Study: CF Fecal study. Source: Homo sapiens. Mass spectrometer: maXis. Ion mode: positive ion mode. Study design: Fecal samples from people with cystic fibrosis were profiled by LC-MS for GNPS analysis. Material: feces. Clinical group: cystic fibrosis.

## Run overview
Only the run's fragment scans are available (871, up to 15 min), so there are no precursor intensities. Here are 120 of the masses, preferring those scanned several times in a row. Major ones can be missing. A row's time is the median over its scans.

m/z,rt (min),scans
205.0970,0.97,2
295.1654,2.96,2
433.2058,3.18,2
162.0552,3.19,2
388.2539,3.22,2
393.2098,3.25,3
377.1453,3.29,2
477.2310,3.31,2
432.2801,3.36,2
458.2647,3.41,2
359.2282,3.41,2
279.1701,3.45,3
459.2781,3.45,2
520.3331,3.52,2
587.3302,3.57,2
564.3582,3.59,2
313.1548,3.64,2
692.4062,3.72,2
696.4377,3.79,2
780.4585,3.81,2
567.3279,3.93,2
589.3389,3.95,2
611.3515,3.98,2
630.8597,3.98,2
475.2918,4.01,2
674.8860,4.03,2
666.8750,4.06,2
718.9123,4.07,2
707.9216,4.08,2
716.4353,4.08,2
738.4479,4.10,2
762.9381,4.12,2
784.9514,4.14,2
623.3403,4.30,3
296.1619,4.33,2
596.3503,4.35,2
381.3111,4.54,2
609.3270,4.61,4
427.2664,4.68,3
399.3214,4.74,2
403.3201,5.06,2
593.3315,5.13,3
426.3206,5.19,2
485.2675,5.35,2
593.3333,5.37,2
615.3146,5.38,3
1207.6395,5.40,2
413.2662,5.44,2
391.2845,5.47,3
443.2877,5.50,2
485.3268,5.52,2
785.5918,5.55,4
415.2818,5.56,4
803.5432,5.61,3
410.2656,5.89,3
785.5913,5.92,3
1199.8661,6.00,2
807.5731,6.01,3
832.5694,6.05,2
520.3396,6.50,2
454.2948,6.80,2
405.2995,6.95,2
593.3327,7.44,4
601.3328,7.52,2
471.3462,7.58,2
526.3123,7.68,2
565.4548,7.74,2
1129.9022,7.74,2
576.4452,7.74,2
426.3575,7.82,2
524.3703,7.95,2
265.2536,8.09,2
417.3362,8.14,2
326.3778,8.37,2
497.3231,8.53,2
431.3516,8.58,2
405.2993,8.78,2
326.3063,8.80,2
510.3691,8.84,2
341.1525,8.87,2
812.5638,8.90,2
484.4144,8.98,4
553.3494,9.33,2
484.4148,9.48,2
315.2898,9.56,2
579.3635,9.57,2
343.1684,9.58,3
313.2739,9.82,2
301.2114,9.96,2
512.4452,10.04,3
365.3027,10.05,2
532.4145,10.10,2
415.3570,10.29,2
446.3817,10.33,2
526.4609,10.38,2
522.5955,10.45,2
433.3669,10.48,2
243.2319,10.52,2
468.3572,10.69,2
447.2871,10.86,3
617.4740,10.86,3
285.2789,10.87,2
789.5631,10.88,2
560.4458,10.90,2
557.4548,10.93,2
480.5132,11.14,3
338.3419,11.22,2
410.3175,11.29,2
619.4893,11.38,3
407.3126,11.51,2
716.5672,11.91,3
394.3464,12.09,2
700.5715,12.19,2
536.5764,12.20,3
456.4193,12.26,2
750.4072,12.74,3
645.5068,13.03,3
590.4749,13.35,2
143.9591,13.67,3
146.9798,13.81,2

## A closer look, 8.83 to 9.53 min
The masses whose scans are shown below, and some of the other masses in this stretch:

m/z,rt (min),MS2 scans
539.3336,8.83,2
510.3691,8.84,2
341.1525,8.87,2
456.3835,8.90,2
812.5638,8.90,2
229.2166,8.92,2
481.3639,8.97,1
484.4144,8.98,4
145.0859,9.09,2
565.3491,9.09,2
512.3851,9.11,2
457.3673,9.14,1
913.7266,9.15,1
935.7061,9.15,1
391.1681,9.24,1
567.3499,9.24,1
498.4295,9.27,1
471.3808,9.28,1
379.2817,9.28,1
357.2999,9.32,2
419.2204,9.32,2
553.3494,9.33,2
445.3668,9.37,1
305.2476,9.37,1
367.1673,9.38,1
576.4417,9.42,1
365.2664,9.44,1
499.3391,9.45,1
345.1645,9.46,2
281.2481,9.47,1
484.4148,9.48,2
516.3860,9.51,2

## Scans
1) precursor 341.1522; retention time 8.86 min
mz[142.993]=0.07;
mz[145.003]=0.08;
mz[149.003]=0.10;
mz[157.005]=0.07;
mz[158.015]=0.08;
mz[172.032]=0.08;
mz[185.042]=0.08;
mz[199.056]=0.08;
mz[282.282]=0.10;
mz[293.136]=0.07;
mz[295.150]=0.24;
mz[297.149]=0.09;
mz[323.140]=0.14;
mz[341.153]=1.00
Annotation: Best ion formula, uncertain: C18H26ClO4+. A better scan would help confirm this.

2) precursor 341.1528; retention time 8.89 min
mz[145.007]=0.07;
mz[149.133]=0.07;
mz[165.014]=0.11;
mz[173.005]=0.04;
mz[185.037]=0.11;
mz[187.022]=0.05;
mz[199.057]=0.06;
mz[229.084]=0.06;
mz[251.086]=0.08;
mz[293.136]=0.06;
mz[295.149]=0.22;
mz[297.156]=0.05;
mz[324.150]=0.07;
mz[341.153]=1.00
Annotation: Best ion formula, uncertain: C18H26ClO4+. A better scan would help confirm this.

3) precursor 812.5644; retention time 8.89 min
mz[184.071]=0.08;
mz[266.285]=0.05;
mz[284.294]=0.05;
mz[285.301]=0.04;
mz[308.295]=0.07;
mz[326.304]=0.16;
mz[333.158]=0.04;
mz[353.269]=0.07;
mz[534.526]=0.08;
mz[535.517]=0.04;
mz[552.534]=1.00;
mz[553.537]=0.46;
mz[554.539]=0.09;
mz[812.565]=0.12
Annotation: Ion C41H83NO12P+, likely [M+H]+ of C41H82NO12P; structure open.
Peak assignments:
- m/z 812.565 C41H83NO12P+ (precursor)
- m/z 552.534 C35H70NO3+
- m/z 534.526 C35H68NO2+
- m/z 353.269 C21H37O4+
- m/z 326.304 C20H40NO2+
- m/z 308.295 C20H38NO+
- m/z 284.294 C18H38NO+
- m/z 266.285 C18H36N+

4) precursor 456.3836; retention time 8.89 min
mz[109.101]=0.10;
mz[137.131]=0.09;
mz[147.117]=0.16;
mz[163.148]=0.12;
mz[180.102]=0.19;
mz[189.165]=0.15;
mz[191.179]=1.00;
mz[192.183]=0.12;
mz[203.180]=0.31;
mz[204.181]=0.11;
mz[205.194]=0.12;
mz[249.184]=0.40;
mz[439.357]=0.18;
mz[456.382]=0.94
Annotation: The ion is C30H50NO2+.
Peak assignments:
- m/z 456.382 C30H50NO2+ (precursor)
- m/z 439.357 C30H47O2+ loss of NH3
- m/z 249.184 C16H25O2+
- m/z 203.180 C15H23+
- m/z 191.179 C14H23+
- m/z 189.165 C14H21+
- m/z 180.102 C10H14NO2+
- m/z 163.148 C12H19+
- m/z 147.117 C11H15+
- m/z 137.131 C10H17+
- m/z 109.101 C8H13+

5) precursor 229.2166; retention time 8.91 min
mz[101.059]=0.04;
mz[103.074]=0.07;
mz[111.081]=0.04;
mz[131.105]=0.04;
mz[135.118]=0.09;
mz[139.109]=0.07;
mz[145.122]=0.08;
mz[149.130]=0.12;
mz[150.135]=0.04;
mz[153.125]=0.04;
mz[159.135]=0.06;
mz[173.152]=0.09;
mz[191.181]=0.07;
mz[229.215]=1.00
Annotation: Ion C14H29O2+, likely [M+H]+ of C14H28O2; structure open.

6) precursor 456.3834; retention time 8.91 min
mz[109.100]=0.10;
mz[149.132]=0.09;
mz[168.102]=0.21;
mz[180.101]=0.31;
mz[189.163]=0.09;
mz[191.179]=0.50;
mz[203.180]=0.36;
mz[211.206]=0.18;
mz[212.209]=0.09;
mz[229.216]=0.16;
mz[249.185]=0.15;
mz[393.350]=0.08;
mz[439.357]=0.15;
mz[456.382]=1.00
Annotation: The ion is C30H50NO2+.
Chance of each structure for C30H49NO2 [M+H]+:
- CC1(C)CCC2(C(N)=O)CCC3(C)C(=CCC4C5(C)CCC(O)C(C)(C)C5CCC43C)C2C1: 0.20
- CC1(C)CCC2(C(=O)O)CCC3(C)C(=CCC4C5(C)CCC(N)C(C)(C)C5CCC43C)C2C1: 0.18
- CC1CCC2(C(N)=O)CCC3(C)C(=CCC4C5(C)CCC(O)C(C)(C)C5CCC43C)C2C1C: 0.05
- none of these: 0.57
Peak assignments:
- m/z 456.382 C30H50NO2+ (precursor)
- m/z 439.357 C30H47O2+ loss of NH3
- m/z 393.350 C29H45+ loss of CH5NO2
- m/z 249.185 C16H25O2+
- m/z 229.216 C14H29O2+
- m/z 211.206 C14H27O+
- m/z 203.180 C15H23+
- m/z 191.179 C14H23+
- m/z 189.163 C14H21+
- m/z 168.102 C9H14NO2+
- m/z 149.132 C11H17+

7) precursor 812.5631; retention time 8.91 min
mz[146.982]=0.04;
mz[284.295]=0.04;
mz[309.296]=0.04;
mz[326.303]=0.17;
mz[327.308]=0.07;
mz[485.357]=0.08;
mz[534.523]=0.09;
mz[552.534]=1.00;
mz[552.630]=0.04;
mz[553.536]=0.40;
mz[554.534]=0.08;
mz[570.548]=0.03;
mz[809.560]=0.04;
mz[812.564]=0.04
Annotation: Ion C41H83NO12P+, likely [M+H]+ of C41H82NO12P; structure open.
Peak assignments:
- m/z 812.564 C41H83NO12P+ (precursor)
- m/z 552.534 C35H70NO3+
- m/z 534.523 C35H68NO2+

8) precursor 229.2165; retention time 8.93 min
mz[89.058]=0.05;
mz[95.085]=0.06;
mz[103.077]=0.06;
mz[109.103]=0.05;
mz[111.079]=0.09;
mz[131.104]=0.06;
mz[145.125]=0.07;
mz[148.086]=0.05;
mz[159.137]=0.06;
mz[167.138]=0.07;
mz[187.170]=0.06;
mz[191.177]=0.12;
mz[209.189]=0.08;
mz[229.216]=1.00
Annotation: Ion C14H29O2+, likely [M+H]+ of C14H28O2; structure open.

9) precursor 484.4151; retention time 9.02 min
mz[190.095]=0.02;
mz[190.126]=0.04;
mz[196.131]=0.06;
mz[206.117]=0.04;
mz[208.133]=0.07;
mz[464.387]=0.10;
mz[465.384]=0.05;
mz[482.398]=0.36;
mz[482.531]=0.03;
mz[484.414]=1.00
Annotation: Ranked ion formulas (unconfirmed): C32H54NO2+ 0.79. If right, neutral C32H53NO2, [M+H]+. Assuming C32H54NO2+: fragment formulas: 208.133 C12H18NO2+, 206.117 C12H16NO2+. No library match.

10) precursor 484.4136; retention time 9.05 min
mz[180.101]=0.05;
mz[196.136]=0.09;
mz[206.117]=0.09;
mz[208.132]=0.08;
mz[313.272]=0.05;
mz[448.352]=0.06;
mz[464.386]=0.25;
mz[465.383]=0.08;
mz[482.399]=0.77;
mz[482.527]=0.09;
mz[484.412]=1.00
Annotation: Ranked ion formulas (unconfirmed): C32H54NO2+ 0.69. If right, neutral C32H53NO2, [M+H]+. Assuming C32H54NO2+: assigned ions: 208.132 C12H18NO2+, 206.117 C12H16NO2+, 180.101 C10H14NO2+. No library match.

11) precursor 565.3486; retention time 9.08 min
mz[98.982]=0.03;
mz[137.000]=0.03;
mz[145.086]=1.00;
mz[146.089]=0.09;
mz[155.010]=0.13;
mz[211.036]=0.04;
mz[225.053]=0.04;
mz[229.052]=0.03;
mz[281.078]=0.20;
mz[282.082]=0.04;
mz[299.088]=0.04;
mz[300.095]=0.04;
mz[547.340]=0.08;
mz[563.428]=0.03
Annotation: Ion C28H54O9P+, likely [M+H]+ of C28H53O9P; structure open. Class: Glycerophospholipids.
Peak assignments:
- m/z 547.340 C28H52O8P+ loss of H2O
- m/z 281.078 C10H18O7P+
- m/z 225.053 C7H14O6P+
- m/z 155.010 C3H8O5P+
- m/z 145.086 C7H13O3+

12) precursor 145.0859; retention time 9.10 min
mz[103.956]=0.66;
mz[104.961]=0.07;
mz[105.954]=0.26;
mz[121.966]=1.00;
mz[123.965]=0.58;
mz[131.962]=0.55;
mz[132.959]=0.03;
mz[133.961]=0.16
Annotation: Best ion formula, uncertain: C7H13O3+. Some main peaks are unassigned, so the spectrum may be mixed.

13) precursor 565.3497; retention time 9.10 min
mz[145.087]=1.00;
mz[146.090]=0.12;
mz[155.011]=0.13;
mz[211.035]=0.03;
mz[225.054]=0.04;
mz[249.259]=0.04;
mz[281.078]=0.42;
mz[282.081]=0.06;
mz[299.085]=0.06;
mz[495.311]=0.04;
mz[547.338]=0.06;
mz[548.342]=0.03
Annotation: Ion C28H54O9P+, likely [M+H]+ of C28H53O9P; structure open. Class: Glycerophospholipids.
Peak assignments:
- m/z 547.338 C28H52O8P+ loss of H2O
- m/z 281.078 C10H18O7P+
- m/z 225.054 C14H9O3+
- m/z 155.011 C3H8O5P+
- m/z 145.087 C7H13O3+

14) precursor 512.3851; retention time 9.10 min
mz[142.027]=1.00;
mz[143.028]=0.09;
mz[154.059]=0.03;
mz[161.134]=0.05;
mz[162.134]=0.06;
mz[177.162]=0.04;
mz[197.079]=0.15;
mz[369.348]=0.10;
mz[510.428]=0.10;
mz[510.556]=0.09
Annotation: Best ion formula, uncertain: C29H55NO4P+. A better scan would help confirm this.

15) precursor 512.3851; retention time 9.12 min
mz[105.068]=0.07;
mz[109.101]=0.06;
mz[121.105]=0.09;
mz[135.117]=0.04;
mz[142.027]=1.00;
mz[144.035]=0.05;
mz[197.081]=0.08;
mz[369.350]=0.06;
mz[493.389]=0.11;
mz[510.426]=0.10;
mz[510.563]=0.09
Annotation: Best ion formula, uncertain: C29H55NO4P+.
Chance of each structure for C29H54NO4P [M+H]+:
- CC(C)CCCC(C)C1CCC2C3CCC4CC(NCCOP(=O)(O)O)CCC4(C)C3CCC12C (in silico): 0.12
- CC(C)CCCC(C)C1CCC2C3CCC4CC(OP(=O)(O)OCCN)CCC4(C)C3CCC12C (in silico): 0.04
- none of these: 0.84
Peak assignments:
- m/z 369.350 C27H45+
- m/z 142.027 C2H9NO4P+
- m/z 135.117 C10H15+
- m/z 109.101 C8H13+

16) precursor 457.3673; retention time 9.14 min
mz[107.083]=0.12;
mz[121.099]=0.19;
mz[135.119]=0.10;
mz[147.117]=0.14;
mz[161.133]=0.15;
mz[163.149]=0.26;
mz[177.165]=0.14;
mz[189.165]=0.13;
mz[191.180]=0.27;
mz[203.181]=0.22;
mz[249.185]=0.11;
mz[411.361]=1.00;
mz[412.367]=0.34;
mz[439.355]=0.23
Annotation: Ion C30H49O3+, likely [M+H]+ of C30H48O3; structure open. A better scan would help confirm this.
Chance of each structure for C30H48O3 [M+H]+:
- Oleanolic acid, CC1(C)CCC2(C(=O)O)CCC3(C)C(=CCC4C5(C)CCC(O)C(C)(C)C5CCC43C)C2C1: 0.13
- Ursolic acid, CC1CCC2(C(=O)O)CCC3(C)C(=CCC4C5(C)CCC(O)C(C)(C)C5CCC43C)C2C1C: 0.06
- 28-oxoallobetulin, CC1(C)CCC23CCC4(C)C(CCC5C6(C)CCC(O)C(C)(C)C6CCC54C)C2C1OC3=O: 0.03
- none of these: 0.78
Peak assignments:
- m/z 439.355 C30H47O2+ loss of H2O
- m/z 411.361 C29H47O+ loss of CH2O2
- m/z 249.185 C16H25O2+
- m/z 191.180 C14H23+
- m/z 161.133 C12H17+
- m/z 147.117 C11H15+

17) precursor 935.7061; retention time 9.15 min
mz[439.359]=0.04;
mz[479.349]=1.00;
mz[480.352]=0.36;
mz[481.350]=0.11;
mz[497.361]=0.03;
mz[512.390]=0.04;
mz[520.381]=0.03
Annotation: Appears at about the same time as scan 16, and together they fit one molecule, C30H48O3, as [M+H]+ there and [2M+Na]+ here. So this ion is probably C60H96NaO6+.
Peak assignments:
- m/z 479.349 C30H48NaO3+

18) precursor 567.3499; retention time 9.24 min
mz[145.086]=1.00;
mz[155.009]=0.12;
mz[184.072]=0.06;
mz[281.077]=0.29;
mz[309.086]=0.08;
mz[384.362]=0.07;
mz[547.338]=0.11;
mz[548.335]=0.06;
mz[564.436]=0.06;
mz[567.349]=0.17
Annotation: Best ion formula, uncertain: C28H54O9P+. What was isolated is the M+2 isotope of that ion.

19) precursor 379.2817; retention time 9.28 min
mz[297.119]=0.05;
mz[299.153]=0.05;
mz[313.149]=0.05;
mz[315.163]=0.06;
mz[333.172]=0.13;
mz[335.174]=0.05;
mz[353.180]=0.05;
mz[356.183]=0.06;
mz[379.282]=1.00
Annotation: Best ion formula, uncertain: C21H40NaO4+. A better scan would help confirm this.

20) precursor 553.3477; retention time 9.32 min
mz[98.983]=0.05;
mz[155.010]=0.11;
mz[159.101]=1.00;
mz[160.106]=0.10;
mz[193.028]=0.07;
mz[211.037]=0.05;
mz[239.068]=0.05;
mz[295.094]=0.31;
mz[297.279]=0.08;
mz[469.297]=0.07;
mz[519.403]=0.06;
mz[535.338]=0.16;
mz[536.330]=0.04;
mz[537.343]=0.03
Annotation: Neutral losses: H2O to 535.338. Small ions: 159.101 C8H15O3+. No formula scored well. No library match.

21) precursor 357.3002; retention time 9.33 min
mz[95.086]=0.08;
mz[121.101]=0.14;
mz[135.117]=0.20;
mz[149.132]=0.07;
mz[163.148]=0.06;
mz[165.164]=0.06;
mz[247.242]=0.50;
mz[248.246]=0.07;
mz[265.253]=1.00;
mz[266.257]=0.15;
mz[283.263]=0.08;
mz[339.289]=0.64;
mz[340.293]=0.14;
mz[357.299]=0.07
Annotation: Tentative: MG 18:1 (C21H40O4, [M+H]+). Compound class: monoacylglycerol.
Peak assignments:
- m/z 357.299 C21H41O4+ (precursor)
- m/z 339.289 C21H39O3+ loss of H2O
- m/z 283.263 C18H35O2+ loss of C3H6O2
- m/z 265.253 C18H33O+ loss of C3H8O3
- m/z 247.242 C18H31+
- m/z 165.164 C12H21+
- m/z 163.148 C12H19+
- m/z 149.132 C11H17+
- m/z 135.117 C10H15+
- m/z 121.101 C9H13+
- m/z 95.086 C7H11+

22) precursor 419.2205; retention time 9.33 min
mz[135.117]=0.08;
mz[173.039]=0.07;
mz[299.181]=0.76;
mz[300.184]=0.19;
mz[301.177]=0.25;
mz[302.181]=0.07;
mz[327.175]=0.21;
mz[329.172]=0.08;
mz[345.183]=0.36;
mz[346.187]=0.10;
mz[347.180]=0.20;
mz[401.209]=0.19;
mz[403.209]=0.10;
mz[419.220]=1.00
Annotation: Neutral losses: H2O to 401.209. Small ions: 135.117 C10H15+. No formula scored well. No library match.

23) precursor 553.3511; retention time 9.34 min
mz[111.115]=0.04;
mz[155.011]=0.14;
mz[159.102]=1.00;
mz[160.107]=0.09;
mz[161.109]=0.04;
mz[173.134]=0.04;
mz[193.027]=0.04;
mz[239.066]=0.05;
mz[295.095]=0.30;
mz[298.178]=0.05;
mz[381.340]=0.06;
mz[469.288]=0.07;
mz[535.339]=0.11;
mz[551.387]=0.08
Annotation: Neutral losses: H2O to 535.339. Small ions: 159.102 C8H15O3+. No formula scored well. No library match.

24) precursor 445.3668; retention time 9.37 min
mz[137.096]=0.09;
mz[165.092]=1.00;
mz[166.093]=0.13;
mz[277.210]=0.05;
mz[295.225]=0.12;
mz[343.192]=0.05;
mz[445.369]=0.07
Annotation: Best ion formula, uncertain: C29H49O3+. The call may need more than this one scan.
Chance of each structure for C29H48O3 [M+H]+:
- Cc1c(C)c2c(c(C)c1O)C(=O)CC(C)(CCCC(C)CCCC(C)CCCC(C)C)O2: 0.15
- CC(=CC(=O)c1c(C)c(O)c(C)c(C)c1O)CCCC(C)CCCC(C)CCCC(C)C: 0.06
- Cc1c(C)c2c(c(C)c1O)CC(=O)C(C)(CCCC(C)CCCC(C)CCCC(C)C)O2: 0.03
- none of these: 0.76
Peak assignments:
- m/z 445.369 C29H49O3+ (precursor)
- m/z 295.225 C18H31O3+
- m/z 165.092 C10H13O2+
- m/z 137.096 C9H13O+

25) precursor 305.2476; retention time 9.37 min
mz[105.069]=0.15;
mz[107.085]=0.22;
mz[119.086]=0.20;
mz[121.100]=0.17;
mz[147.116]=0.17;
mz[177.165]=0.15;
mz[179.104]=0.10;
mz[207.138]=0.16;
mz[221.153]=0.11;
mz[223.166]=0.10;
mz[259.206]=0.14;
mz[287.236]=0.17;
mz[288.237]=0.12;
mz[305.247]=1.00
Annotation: Tentatively the lipid FA 20:4 (C20H32O2, [M+H]+).

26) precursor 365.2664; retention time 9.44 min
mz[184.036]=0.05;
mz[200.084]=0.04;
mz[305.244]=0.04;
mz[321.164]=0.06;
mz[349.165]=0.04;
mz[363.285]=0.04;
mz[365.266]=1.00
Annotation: Best ion formula, uncertain: C20H38NaO4+. This ion alone may not settle the call.

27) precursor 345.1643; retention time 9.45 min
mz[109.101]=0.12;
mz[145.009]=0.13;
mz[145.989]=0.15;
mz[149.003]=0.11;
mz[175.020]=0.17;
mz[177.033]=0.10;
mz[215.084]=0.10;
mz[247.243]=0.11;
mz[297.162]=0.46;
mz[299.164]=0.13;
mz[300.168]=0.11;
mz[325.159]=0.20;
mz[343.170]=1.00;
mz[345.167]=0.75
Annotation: Neutral losses: HF to 325.159, CH4S to 297.162. Small ions: 109.101 C8H13+. No formula scored well. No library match.

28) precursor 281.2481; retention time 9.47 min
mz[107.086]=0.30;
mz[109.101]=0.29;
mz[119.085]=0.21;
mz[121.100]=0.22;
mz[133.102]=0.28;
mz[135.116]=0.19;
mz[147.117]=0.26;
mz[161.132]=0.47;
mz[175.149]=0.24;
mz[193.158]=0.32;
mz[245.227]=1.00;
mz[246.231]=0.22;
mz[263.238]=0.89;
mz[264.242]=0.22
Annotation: Ion C18H33O2+, likely [M+H]+ of C18H32O2; structure open. Class: Fatty Acyls.
Peak assignments:
- m/z 245.227 C18H29+ loss of 2 H2O
- m/z 193.158 C13H21O+ loss of C5H12O
- m/z 147.117 C11H15+
- m/z 135.116 C10H15+
- m/z 133.102 C10H13+
- m/z 121.100 C9H13+
- m/z 119.085 C9H11+
- m/z 109.101 C8H13+
- m/z 107.086 C8H11+

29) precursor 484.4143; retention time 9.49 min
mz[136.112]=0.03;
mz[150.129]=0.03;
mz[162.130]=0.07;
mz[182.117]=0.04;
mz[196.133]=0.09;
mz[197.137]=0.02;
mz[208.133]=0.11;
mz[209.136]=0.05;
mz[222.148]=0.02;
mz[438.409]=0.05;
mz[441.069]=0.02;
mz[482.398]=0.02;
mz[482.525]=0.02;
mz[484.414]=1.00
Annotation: Best ion formula, uncertain: C32H54NO2+.
Peak assignments:
- m/z 484.414 C32H54NO2+ (precursor)
- m/z 438.409 C31H52N+ loss of CH2O2
- m/z 222.148 C13H20NO2+
- m/z 208.133 C12H18NO2+
- m/z 196.133 C11H18NO2+
- m/z 182.117 C10H16NO2+
- m/z 136.112 C9H14N+

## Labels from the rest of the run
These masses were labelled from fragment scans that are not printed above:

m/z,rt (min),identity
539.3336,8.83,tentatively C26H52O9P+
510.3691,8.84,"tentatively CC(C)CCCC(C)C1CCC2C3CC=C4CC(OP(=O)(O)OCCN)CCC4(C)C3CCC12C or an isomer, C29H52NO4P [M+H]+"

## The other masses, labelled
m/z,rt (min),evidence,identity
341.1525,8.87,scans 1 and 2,tentatively C18H26ClO4+
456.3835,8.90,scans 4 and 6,C30H50NO2+
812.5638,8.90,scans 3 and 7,probably C41H82NO12P [M+H]+
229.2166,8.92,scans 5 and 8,probably C14H28O2 [M+H]+
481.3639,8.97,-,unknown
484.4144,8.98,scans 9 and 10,unknown
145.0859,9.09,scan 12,tentatively C7H13O3+ (the spectrum may be mixed)
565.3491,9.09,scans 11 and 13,probably C28H53O9P [M+H]+
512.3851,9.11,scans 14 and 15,tentatively C29H55NO4P+
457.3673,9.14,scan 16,probably C30H48O3 [M+H]+
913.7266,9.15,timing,probably [2M+H]+ of the molecule that gives 457.3673 (C30H48O3)
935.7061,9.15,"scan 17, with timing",probably [2M+Na]+ of the molecule that gives 457.3673 (C30H48O3)
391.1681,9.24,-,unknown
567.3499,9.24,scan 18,perhaps an isotope peak of C28H54O9P+
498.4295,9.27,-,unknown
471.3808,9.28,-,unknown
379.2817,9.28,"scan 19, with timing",probably [M+Na]+ of the molecule that gives 357.2999 (tentatively MG 18:1 or an isomer)
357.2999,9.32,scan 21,"tentatively MG 18:1 or an isomer, C21H40O4 [M+H]+"
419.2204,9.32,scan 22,unknown
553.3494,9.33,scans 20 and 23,unknown
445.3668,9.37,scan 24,tentatively C29H49O3+
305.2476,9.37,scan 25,"tentatively FA 20:4, C20H32O2 [M+H]+"
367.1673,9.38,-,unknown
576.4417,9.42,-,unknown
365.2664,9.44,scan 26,tentatively C20H38NaO4+
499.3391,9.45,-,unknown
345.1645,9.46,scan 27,unknown
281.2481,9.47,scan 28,probably C18H32O2 [M+H]+
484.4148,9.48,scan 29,tentatively C32H54NO2+
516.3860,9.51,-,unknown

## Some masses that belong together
- At 9.14 min, 3 masses probably come from one molecule, C30H48O3: 457.3673 [M+H]+, 913.7266 [2M+H]+ and 935.7061 [2M+Na]+.
- At 9.32 min, 2 masses probably come from one molecule, tentatively MG 18:1 or an isomer (C21H40O4): 357.2999 [M+H]+ and 379.2817 [M+Na]+.